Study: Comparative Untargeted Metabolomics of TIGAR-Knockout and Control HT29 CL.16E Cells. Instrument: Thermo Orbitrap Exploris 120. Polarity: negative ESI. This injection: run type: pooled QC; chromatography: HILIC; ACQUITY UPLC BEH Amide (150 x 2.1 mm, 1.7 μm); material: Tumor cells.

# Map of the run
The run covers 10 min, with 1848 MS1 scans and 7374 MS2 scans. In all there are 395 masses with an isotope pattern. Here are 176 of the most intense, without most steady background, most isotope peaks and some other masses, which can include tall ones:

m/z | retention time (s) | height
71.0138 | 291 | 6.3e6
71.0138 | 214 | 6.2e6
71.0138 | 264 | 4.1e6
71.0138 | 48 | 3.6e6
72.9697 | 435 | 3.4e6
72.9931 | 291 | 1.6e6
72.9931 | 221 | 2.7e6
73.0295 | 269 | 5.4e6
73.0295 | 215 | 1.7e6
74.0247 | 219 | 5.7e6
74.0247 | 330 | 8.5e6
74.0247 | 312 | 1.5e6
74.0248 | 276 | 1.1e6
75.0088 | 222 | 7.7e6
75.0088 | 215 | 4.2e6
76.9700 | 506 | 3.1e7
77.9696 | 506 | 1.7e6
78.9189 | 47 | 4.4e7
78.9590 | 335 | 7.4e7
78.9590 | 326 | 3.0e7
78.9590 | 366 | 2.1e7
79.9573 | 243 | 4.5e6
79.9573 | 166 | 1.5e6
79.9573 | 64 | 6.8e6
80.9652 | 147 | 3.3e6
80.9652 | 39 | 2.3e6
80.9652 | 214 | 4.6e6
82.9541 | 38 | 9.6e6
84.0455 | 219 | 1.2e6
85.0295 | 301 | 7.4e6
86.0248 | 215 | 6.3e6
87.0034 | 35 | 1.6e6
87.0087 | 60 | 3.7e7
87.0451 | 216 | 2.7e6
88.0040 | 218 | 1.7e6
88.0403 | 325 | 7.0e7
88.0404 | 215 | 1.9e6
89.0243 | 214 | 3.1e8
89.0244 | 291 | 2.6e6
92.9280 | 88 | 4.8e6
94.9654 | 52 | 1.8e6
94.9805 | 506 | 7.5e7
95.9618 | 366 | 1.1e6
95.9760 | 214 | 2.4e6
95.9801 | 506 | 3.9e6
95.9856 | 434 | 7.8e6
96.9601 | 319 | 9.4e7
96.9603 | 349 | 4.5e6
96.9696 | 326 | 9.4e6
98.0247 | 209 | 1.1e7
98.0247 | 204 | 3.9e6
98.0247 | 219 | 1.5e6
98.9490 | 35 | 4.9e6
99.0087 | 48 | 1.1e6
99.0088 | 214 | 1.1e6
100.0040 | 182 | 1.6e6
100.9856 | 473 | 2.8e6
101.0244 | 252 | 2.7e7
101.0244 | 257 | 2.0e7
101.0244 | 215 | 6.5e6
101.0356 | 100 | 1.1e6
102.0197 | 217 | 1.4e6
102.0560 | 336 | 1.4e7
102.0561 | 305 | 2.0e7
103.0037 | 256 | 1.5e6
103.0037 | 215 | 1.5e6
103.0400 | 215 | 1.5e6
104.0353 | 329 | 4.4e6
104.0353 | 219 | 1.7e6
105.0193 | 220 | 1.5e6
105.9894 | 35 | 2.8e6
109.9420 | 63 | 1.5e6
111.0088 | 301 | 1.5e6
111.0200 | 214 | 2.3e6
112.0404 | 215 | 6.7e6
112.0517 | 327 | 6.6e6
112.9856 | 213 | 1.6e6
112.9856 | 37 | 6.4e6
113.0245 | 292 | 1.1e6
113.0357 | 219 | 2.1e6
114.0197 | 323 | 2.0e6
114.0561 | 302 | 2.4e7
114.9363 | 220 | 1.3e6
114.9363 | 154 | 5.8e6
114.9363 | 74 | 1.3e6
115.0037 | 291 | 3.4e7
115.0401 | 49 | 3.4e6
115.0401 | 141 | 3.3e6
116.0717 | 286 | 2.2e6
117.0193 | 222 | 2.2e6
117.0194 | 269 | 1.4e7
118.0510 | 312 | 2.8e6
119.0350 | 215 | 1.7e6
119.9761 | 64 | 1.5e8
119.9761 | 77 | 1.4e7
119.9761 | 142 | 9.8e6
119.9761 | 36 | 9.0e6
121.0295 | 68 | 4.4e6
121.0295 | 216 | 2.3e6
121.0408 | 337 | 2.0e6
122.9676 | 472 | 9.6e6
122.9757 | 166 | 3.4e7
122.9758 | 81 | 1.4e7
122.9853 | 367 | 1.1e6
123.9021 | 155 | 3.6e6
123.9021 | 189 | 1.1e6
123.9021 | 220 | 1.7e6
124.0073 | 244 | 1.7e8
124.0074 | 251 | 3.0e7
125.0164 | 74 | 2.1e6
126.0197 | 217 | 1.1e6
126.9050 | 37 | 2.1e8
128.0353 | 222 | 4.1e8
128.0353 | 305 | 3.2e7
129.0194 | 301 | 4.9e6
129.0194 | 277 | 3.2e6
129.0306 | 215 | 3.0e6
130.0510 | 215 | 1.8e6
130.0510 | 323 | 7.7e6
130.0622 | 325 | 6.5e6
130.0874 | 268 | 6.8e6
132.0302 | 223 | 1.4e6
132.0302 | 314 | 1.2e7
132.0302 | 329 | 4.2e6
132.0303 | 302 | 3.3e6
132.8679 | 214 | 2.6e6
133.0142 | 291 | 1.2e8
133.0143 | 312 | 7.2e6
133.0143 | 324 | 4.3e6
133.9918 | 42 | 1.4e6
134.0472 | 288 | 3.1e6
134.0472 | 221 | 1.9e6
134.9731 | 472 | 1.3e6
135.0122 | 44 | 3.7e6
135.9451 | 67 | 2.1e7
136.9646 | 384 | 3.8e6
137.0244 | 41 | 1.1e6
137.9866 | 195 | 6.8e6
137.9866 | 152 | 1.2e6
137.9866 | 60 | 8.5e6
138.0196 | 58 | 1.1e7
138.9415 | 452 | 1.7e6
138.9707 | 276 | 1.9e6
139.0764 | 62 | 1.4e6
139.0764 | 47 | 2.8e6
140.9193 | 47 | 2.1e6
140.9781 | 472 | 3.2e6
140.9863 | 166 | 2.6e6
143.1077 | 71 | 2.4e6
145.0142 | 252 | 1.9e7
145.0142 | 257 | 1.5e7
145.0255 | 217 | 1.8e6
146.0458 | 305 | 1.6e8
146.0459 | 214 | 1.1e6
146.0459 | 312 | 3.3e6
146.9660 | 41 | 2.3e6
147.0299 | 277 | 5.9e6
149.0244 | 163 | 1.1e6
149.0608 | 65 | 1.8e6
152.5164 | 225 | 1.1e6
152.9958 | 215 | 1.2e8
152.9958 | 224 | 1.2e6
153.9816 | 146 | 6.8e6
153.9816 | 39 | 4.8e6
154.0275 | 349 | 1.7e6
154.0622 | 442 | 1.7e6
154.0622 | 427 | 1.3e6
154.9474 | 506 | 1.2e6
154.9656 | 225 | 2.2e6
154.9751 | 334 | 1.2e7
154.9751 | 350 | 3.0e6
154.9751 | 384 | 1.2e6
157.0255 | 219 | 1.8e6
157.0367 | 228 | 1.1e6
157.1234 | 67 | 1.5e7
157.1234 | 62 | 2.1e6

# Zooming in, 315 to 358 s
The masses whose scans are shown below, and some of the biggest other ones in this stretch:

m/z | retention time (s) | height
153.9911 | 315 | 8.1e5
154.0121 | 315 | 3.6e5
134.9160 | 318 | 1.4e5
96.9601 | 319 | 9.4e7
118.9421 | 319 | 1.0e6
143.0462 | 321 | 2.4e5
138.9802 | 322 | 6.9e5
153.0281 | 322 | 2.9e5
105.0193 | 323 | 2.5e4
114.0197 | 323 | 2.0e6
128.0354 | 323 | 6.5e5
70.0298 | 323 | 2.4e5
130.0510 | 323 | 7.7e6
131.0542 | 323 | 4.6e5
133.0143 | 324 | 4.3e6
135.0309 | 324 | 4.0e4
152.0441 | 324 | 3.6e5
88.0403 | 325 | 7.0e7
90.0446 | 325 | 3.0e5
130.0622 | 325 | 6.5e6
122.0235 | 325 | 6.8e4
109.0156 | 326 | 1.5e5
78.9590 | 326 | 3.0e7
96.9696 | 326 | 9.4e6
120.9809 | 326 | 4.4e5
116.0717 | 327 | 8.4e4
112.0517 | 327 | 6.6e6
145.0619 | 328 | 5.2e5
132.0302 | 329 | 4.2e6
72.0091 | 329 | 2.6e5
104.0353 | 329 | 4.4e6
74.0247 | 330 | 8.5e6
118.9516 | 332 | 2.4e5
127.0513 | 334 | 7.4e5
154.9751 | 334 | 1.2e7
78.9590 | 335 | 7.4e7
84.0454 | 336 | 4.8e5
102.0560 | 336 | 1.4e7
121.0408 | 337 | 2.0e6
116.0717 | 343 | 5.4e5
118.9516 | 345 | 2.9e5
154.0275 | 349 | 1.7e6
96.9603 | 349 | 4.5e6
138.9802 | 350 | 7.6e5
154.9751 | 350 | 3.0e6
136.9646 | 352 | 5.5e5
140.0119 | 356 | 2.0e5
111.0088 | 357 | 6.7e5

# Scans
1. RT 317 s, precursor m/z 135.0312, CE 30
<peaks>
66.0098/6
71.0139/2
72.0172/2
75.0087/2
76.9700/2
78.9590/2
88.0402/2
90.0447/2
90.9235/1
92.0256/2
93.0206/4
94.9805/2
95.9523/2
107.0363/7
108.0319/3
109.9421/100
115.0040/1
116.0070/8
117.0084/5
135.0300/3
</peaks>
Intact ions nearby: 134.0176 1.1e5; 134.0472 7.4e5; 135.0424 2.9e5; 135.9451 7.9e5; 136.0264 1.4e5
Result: Best ion formula, uncertain: C5H3N4O-. The spectrum may be mixed.

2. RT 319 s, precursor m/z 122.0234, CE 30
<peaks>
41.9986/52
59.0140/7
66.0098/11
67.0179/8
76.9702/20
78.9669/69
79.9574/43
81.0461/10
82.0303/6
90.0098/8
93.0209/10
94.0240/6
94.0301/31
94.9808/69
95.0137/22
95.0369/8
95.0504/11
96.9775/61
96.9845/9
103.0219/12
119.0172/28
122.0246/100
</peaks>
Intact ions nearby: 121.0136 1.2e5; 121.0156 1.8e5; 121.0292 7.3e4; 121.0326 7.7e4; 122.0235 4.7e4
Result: By mass alone: 95.0137 C5H3O2-, 94.0301 C5H4NO-, 82.0303 C4H4NO-, 59.0140 C2H3O2-. The spectrum may be mixed.

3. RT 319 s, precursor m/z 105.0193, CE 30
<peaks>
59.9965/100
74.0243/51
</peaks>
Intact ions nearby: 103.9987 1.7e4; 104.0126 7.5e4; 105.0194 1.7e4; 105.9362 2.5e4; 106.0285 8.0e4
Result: Best ion formula, uncertain: C3H5O4-. Another ion of the same compound would help confirm this.

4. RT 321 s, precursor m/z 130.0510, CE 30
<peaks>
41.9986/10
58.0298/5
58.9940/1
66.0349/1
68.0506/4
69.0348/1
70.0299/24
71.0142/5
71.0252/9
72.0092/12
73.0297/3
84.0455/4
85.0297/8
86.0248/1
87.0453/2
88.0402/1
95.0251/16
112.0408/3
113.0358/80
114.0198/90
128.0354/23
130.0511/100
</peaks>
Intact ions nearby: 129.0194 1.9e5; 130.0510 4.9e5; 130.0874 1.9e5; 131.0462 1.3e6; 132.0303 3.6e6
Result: Composition C5H8NO3-; not identified further. This scan alone may not settle the call.

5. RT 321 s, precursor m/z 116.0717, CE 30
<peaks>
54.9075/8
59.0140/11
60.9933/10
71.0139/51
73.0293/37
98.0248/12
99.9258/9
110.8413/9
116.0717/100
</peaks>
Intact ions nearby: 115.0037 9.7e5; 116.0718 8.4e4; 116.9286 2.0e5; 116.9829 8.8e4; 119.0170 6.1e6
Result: Fragments: 73.0293 C3H5O2-, 71.0139 C3H3O2-. Ion C5H10NO2-, likely [M-H]- of C5H11NO2; structure open. The spectrum may be mixed.

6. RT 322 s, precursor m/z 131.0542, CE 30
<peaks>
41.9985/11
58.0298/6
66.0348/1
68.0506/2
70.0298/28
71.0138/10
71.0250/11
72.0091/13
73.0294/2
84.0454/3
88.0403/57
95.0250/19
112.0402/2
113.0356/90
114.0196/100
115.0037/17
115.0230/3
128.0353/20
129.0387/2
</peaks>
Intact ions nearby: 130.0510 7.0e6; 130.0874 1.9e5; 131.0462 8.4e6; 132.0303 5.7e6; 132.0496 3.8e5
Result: Ion C5H8NO3-, likely [M-H]- of C5H9NO3; structure open. What was isolated is the M+1 isotope of that ion. The spectrum may be mixed.

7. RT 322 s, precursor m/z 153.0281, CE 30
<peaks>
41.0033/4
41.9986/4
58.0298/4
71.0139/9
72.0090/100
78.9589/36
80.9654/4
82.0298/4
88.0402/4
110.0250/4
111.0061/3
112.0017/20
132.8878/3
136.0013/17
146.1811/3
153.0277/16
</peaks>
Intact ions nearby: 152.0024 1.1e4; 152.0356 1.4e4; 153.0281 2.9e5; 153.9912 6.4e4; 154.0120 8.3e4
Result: Precursor loses NH3 to 136.0013. By mass alone: 72.0090 C2H2NO2-, 71.0139 C3H3O2-.

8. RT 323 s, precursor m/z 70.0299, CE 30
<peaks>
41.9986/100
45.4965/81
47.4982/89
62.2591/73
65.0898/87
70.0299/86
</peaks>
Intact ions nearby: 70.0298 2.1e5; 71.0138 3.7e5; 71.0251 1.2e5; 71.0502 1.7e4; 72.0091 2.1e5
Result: Composition C3H4NO-; not identified further. May be an in-source fragment. Much of the strong signal is not assigned to this ion.

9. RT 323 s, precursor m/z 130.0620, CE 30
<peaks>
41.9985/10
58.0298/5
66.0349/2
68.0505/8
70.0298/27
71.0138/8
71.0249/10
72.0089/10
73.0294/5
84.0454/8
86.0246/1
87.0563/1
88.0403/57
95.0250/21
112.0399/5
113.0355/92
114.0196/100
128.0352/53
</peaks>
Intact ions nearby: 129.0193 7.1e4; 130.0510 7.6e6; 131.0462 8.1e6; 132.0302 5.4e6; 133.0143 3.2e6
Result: Best ion formula, uncertain: C4H8N3O2-. Another ion of the same compound would help confirm this. The spectrum may be mixed.

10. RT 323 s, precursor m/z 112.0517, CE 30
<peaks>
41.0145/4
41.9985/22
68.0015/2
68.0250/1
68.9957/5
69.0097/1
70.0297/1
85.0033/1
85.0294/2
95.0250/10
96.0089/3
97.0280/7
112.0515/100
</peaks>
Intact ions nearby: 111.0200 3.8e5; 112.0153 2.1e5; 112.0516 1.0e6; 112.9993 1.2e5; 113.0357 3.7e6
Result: Assigned ions: 95.0250 C4H3N2O-, 41.9985 CNO-. Ion C4H6N3O-, likely [M-H]- of C4H7N3O; structure open.
Structure candidates for C4H7N3O [M-H]-, most likely first: 10% Creatinine, CN1CC(=O)NC1=N | 90% other

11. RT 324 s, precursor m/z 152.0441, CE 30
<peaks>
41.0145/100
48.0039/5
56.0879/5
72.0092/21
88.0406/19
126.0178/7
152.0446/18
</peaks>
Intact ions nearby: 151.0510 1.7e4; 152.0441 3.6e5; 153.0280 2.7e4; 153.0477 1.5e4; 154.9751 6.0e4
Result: Ion C4H7N3NaO2-, likely [M+Na-2H]- of C4H9N3O2; structure open. Likely class: Carboxylic acids and derivatives. Another ion of the same compound would help confirm this.

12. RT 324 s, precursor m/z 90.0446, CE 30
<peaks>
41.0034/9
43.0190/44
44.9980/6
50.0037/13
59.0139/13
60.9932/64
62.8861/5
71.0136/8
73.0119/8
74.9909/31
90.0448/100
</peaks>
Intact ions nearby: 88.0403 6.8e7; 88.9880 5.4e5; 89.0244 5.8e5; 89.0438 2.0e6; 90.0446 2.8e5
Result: By mass alone: 59.0139 C2H3O2-, 43.0190 C2H3O-.

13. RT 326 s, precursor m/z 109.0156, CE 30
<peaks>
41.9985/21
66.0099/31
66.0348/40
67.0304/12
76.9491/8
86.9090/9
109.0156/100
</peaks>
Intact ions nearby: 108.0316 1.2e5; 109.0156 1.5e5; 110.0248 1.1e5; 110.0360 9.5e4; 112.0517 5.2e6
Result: Ion C3HN4O-, likely [M-H]- of C3H2N4O; structure open.

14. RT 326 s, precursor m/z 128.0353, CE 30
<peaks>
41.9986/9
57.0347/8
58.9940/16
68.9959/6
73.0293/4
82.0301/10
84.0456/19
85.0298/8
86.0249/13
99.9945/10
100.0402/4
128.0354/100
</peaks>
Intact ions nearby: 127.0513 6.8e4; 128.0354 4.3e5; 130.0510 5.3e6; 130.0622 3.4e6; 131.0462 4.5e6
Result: Assigned ions: 86.0249 C3H4NO2-, 85.0298 C4H5O2-, 84.0456 C4H6NO-, 82.0301 C4H4NO-, 57.0347 C3H5O-, 41.9986 CNO-. Composition C5H6NO3-; not identified further.

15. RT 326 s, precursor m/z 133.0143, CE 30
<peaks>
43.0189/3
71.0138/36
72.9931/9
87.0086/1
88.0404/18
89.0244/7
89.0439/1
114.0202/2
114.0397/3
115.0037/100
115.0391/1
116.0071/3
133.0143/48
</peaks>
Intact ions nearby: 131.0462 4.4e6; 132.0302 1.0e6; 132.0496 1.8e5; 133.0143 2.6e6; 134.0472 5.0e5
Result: Neutral formula C4H6O5 ([M-H]-); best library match Malic acid, SMILES O=C(O)CC(O)C(=O)O. (Organic acids and derivatives > Hydroxy acids and derivatives)

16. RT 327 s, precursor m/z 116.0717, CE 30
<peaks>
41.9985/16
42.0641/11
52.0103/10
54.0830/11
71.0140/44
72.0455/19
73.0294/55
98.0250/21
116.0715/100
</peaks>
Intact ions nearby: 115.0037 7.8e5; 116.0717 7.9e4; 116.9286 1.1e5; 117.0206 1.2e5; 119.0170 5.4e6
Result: Fragments: 73.0294 C3H5O2-, 72.0455 C3H6NO-, 71.0140 C3H3O2-, 41.9985 CNO-. Ion C5H10NO2-, likely [M-H]- of C5H11NO2; structure open.

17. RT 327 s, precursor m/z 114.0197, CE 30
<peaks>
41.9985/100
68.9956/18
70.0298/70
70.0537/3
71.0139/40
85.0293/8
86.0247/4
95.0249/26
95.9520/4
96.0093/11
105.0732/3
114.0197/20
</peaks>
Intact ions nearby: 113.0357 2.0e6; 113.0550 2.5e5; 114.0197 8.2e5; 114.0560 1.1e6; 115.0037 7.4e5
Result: Assigned product ions: 70.0298 C3H4NO-, 41.9985 CNO-. Composition C4H4NO3-; not identified further.

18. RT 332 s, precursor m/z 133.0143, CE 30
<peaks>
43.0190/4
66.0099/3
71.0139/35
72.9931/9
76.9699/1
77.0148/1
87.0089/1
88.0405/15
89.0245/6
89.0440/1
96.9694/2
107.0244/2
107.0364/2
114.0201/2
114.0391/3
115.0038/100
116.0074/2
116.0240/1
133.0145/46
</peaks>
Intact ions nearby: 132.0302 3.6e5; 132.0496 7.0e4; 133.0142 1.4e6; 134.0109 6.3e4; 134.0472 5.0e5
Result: Assigned ions: 115.0038 C4H3O4-, 72.9931 C2HO3-, 71.0139 C3H3O2-. [M-H]- of Malic acid (C4H6O5); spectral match. O=C(O)CC(O)C(=O)O

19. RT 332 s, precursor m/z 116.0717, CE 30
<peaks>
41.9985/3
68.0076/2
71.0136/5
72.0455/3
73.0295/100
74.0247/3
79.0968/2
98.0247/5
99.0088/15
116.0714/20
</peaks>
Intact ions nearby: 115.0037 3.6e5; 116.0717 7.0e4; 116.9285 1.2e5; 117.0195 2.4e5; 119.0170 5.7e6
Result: Ion C5H10NO2-, likely [M-H]- of C5H11NO2; structure open. This scan alone may not settle the call. The spectrum may be mixed.

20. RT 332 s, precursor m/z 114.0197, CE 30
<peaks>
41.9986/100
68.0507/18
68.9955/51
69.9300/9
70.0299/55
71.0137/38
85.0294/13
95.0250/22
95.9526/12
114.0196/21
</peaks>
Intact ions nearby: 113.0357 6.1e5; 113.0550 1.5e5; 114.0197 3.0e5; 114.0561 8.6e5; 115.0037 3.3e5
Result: Assigned product ions: 71.0137 C3H3O2-, 70.0299 C3H4NO-, 41.9986 CNO-. Ion C4H4NO3-, likely [M-H]- of C4H5NO3; structure open.
Structure candidates for C4H5NO3 [M-H]-, most likely first: 6% 4-oxoazetidine-2-carboxylic acid, O=C1CC(C(=O)O)N1 | 4% Maleamic acid, NC(=O)C=CC(=O)O | 90% other

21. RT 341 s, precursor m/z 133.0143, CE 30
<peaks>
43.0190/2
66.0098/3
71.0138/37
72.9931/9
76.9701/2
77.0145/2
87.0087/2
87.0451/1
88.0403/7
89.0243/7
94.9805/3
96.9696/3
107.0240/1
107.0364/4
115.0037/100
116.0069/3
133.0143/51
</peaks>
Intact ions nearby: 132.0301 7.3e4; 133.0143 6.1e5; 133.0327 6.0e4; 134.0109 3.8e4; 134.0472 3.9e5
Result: Losses: H2O (water) to 115.0037, C2H4O2 (acetic acid) to 72.9931. Putatively Malic acid (C4H6O5, [M-H]-): O=C(O)CC(O)C(=O)O

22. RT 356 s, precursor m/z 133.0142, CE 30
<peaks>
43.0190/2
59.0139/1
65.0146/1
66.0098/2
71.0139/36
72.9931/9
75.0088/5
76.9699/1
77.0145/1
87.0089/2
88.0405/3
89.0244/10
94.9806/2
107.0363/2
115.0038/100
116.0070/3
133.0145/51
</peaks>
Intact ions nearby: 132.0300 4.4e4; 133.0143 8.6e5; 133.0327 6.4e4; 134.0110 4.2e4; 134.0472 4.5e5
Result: Neutral losses: H2O (water) to 115.0038, CO2 (carbon dioxide) to 89.0244, C2H4O2 (acetic acid) to 72.9931. [M-H]- of Malic acid (C4H6O5); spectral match. C(=O)(O)CC(O)C(=O)O. Class: Organic acids and derivatives / Hydroxy acids and derivatives.

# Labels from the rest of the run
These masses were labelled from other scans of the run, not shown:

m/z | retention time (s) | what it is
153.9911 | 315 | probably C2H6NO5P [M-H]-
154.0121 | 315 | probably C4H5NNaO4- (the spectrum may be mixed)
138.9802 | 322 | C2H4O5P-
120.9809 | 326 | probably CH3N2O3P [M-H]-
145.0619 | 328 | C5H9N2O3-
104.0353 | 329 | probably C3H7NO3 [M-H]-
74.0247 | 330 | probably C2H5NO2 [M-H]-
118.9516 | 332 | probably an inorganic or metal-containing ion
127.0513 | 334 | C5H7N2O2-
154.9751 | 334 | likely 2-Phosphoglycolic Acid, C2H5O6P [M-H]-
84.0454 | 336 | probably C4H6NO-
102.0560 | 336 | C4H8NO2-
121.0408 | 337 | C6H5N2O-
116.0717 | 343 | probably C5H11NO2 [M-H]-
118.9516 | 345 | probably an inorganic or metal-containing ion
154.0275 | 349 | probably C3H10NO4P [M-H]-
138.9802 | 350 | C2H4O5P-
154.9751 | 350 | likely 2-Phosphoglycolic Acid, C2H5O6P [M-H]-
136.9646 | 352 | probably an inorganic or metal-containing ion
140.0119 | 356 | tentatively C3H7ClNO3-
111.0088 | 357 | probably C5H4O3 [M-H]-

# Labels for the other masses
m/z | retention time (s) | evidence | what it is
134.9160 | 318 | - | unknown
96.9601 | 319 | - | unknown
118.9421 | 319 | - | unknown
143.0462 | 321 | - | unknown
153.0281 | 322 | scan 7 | unknown
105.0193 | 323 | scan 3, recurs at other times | tentatively C3H5O4- (perhaps background, or a peak's tail)
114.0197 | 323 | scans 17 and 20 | probably C4H5NO3 [M-H]-
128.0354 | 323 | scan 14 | C5H6NO3-
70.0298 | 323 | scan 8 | probably C3H4NO- (the spectrum may be mixed)
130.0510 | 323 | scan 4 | probably C5H8NO3-
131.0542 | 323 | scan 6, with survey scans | probably an isotope peak of 130.0510
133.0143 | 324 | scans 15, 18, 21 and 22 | putatively Malic acid, C4H6O5 [M-H]-
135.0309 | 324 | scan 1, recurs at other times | tentatively C5H3N4O- (the spectrum may be mixed) (perhaps background, or a peak's tail)
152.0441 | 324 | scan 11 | probably C4H9N3O2 [M+Na-2H]-
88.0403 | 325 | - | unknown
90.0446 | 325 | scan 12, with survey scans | probably an isotope peak of 88.0403
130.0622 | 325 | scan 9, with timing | probably [M-H]- of the molecule that gives 152.0441 (C4H9N3O2)
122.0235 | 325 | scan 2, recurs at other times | unknown (perhaps background, or a peak's tail)
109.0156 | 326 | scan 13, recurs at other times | probably C3H2N4O [M-H]- (perhaps background, or a peak's tail)
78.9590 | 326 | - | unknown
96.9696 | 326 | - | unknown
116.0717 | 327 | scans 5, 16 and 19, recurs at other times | probably C5H11NO2 [M-H]- (the spectrum may be mixed) (perhaps background, or a peak's tail)
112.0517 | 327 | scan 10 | probably C4H7N3O [M-H]-
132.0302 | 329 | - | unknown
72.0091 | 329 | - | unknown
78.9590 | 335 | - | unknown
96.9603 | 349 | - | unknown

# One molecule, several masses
- At 324 s, 2 masses probably come from one molecule, C4H9N3O2: 152.0441 [M+Na-2H]- and 130.0622 [M-H]-.